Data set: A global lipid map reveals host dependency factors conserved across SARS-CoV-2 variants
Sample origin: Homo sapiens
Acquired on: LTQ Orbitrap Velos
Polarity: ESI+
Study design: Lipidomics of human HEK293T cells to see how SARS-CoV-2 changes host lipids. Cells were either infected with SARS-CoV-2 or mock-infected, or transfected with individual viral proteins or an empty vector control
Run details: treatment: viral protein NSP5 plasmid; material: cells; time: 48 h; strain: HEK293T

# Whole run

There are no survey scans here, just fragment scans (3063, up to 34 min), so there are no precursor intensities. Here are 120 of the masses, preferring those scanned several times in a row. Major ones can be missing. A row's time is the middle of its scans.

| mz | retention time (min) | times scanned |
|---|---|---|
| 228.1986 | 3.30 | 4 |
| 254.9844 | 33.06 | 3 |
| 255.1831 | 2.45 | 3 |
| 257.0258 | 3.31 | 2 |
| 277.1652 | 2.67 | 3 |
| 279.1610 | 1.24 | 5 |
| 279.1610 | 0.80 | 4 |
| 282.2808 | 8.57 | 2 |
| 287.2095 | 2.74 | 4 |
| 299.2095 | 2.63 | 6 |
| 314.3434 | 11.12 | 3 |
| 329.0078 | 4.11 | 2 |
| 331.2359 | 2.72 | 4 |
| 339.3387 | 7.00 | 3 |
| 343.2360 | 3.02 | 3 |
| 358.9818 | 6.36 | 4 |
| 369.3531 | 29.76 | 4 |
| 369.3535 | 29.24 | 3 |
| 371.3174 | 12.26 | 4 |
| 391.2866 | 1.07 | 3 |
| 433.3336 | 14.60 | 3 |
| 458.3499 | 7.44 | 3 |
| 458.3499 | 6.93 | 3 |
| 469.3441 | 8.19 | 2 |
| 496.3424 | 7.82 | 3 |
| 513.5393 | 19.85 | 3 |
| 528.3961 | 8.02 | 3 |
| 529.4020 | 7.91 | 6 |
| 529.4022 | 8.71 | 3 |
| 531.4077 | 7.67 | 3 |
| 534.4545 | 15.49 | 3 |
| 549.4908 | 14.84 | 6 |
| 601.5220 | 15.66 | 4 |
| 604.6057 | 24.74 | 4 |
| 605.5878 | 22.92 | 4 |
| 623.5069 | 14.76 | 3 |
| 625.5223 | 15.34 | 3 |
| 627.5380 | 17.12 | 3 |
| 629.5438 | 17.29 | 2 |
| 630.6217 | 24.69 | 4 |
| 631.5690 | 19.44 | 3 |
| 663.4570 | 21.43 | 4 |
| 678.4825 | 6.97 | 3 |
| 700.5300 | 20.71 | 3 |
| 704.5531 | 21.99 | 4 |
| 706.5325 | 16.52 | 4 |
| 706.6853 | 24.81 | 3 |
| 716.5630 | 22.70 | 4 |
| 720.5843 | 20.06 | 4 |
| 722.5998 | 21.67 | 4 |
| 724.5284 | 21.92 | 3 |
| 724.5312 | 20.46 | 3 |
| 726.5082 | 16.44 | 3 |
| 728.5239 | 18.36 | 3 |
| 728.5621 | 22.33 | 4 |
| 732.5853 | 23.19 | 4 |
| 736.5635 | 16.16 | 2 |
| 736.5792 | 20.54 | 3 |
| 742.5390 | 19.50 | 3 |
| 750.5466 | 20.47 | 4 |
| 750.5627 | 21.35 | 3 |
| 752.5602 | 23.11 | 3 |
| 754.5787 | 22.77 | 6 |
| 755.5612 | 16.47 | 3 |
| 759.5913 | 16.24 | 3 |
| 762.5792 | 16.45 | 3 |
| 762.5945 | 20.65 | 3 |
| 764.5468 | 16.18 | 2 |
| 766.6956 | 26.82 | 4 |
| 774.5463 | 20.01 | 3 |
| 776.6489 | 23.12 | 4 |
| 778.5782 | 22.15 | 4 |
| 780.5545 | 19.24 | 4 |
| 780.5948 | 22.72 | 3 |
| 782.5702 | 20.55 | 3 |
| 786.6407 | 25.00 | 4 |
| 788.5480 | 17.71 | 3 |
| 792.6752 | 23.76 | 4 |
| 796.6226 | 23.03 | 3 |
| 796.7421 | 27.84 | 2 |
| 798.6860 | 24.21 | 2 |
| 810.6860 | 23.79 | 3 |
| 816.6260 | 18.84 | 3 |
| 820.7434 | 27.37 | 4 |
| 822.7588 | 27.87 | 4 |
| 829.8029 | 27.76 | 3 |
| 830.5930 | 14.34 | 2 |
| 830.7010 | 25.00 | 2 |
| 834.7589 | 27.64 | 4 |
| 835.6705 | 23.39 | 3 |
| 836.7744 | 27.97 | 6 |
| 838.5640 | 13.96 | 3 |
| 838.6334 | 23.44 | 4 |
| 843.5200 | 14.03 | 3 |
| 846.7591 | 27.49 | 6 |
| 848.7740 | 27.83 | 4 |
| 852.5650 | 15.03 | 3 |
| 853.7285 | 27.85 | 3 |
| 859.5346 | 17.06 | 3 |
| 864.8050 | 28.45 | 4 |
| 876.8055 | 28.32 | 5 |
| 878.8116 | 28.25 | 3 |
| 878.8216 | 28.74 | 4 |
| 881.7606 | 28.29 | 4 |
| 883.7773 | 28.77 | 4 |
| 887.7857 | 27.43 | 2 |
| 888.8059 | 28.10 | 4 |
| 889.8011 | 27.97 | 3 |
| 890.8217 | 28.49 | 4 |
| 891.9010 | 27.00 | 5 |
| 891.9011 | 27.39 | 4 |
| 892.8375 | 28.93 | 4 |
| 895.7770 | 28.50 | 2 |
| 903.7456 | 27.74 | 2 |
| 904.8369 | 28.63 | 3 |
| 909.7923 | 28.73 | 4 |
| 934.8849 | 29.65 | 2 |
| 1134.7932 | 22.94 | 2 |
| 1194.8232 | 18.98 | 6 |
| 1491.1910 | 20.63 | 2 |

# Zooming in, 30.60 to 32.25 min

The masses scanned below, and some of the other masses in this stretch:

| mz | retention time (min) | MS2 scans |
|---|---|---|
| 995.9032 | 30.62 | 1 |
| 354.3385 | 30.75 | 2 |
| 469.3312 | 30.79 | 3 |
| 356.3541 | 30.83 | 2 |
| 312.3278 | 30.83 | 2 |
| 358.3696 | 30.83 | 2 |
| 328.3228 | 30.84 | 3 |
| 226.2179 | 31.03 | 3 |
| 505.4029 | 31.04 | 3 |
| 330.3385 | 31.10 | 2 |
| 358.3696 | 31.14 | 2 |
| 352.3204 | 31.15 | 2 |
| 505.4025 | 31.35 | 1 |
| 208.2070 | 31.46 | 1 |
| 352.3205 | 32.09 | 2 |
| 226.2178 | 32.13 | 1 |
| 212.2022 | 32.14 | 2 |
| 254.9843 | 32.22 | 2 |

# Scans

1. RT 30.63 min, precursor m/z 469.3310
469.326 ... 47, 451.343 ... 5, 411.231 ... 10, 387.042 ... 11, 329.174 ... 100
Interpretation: Tentative composition C28H46NaO4+. A better scan would help confirm this. Confidence 0.75.
Fragment ions: 329.174: C18H26NaO4+ | 469.326: C28H46NaO4+ (precursor)

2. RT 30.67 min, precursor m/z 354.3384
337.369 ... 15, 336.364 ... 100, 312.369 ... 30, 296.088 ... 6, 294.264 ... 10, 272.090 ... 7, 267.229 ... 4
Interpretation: Tentative composition C22H44NO2+. A better scan would help confirm this. Much of the strong signal is not assigned to this ion.

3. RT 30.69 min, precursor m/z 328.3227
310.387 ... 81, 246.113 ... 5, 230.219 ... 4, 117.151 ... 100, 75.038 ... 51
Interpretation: Composition C20H42NO2+; not identified further. Much of the strong signal is not assigned to this ion.

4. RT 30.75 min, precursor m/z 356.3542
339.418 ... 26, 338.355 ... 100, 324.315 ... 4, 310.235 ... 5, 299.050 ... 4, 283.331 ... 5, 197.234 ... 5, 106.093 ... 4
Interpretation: Composition C22H46NO2+; not identified further. A better scan would help confirm this. Much of the strong signal is not assigned to this ion.

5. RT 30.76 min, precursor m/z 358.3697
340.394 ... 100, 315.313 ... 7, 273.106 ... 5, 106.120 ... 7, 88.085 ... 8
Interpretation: Tentative composition C22H48NO2+.

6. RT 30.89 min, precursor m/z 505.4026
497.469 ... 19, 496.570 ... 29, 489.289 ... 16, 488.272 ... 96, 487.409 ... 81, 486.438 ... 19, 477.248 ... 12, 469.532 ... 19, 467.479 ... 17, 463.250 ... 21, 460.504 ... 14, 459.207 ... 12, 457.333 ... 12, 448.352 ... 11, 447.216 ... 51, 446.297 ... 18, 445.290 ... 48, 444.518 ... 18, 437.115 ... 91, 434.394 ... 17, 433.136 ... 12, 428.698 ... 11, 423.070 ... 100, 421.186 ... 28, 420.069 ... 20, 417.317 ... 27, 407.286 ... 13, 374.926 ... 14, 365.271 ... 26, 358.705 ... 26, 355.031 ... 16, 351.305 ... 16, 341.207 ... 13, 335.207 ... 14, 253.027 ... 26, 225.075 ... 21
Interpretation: Tentative composition C30H53N2O4+. A better scan would help confirm this. Much of the strong signal is not assigned to this ion.

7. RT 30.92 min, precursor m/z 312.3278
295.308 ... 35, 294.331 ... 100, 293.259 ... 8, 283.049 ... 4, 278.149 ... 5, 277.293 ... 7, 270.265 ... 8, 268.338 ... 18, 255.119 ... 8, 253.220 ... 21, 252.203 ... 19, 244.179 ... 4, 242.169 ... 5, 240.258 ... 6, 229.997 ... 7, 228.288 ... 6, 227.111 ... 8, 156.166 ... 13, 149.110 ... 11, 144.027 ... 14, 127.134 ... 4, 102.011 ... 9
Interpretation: Composition C20H42NO+; not identified further. A better scan would help confirm this. Much of the strong signal is not assigned to this ion.

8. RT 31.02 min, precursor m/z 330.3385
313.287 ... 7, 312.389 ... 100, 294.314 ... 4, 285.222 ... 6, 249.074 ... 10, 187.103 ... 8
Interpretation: Tentative composition C20H44NO2+. Much of the strong signal is not assigned to this ion.

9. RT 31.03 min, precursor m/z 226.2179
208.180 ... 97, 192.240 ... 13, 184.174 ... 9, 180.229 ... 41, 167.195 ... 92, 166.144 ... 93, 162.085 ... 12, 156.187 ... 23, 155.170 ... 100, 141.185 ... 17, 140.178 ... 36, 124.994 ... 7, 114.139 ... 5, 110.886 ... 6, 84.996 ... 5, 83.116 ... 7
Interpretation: Tentative composition C14H28NO+. A better scan would help confirm this. Much of the strong signal is not assigned to this ion.

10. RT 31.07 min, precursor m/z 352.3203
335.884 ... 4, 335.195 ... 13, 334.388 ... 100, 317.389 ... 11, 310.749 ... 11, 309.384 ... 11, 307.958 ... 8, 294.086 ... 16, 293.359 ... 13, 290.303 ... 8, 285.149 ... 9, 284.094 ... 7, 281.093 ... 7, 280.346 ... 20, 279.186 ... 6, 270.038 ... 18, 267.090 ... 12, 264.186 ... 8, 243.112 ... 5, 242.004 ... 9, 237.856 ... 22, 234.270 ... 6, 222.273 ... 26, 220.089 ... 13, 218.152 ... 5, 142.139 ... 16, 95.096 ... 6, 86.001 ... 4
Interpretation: Tentative composition C20H43NNaO2+. Another ion of the same compound would help confirm this. Much of the strong signal is not assigned to this ion.

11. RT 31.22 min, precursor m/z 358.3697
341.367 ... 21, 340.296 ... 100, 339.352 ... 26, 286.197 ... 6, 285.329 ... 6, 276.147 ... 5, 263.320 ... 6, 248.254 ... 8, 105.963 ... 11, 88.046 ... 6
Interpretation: Tentative composition C22H48NO2+.

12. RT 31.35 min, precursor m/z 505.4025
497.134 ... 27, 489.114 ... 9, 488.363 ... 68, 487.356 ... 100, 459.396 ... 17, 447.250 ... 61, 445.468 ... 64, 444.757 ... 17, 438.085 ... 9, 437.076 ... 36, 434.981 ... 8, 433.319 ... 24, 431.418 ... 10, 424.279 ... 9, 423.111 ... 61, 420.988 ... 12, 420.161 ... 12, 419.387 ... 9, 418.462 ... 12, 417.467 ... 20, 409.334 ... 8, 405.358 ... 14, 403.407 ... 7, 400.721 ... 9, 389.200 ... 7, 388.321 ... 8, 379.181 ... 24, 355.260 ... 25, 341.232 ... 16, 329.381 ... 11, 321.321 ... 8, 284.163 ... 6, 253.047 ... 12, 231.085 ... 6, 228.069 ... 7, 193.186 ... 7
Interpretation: Tentative composition C30H53N2O4+. A better scan would help confirm this. Much of the strong signal is not assigned to this ion.

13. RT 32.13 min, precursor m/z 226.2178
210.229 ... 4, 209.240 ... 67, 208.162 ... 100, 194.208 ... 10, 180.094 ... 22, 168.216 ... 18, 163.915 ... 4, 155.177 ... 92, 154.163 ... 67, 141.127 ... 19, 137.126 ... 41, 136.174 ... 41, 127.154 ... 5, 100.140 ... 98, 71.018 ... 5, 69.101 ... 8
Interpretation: Tentative composition C14H28NO+. A better scan would help confirm this. Much of the strong signal is not assigned to this ion.

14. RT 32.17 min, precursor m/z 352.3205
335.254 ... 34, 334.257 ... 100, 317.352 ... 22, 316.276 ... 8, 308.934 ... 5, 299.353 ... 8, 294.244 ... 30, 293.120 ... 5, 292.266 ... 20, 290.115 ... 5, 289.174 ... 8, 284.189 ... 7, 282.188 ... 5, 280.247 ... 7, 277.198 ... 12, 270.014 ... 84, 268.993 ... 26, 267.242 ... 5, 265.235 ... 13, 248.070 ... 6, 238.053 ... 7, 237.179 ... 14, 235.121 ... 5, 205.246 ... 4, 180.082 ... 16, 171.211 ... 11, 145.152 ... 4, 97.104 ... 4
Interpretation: Tentative composition C20H43NNaO2+. Another ion of the same compound would help confirm this. Much of the strong signal is not assigned to this ion.

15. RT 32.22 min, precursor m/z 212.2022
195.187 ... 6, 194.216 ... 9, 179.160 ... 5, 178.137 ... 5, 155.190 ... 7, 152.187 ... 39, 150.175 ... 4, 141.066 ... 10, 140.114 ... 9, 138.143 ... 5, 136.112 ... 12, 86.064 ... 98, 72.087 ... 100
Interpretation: Tentative composition C13H26NO+. Much of the strong signal is not assigned to this ion.

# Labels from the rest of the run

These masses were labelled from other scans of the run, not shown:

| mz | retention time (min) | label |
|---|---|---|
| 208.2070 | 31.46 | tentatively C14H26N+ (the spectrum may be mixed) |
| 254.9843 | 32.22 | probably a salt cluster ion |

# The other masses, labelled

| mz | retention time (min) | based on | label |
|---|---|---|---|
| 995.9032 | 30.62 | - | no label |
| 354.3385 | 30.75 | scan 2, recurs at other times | tentatively C22H44NO2+ (the spectrum may be mixed) (perhaps background, or a peak's tail) |
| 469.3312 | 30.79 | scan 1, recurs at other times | tentatively C28H46NaO4+ (perhaps background, or a peak's tail) |
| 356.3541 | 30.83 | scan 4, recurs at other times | probably C22H46NO2+ (the spectrum may be mixed) (perhaps background, or a peak's tail) |
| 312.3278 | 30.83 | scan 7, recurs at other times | probably C20H42NO+ (the spectrum may be mixed) (perhaps background, or a peak's tail) |
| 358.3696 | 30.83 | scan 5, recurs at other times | tentatively C22H48NO2+ (perhaps background, or a peak's tail) |
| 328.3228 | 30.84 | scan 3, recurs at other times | probably C20H42NO2+ (the spectrum may be mixed) (perhaps background, or a peak's tail) |
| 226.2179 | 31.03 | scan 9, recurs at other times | tentatively C14H28NO+ (the spectrum may be mixed) (perhaps background, or a peak's tail) |
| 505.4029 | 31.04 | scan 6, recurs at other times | tentatively C30H53N2O4+ (the spectrum may be mixed) (perhaps background, or a peak's tail) |
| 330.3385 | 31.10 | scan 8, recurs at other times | tentatively C20H44NO2+ (the spectrum may be mixed) (perhaps background, or a peak's tail) |
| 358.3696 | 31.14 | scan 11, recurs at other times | tentatively C22H48NO2+ (perhaps background, or a peak's tail) |
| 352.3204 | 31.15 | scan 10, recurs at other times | tentatively C20H43NNaO2+ (the spectrum may be mixed) (perhaps background, or a peak's tail) |
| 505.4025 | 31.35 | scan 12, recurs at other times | tentatively C30H53N2O4+ (the spectrum may be mixed) (perhaps background, or a peak's tail) |
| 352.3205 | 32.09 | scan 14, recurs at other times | tentatively C20H43NNaO2+ (the spectrum may be mixed) (perhaps background, or a peak's tail) |
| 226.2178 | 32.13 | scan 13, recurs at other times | tentatively C14H28NO+ (the spectrum may be mixed) (perhaps background, or a peak's tail) |
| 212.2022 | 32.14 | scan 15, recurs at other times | tentatively C13H26NO+ (the spectrum may be mixed) (perhaps background, or a peak's tail) |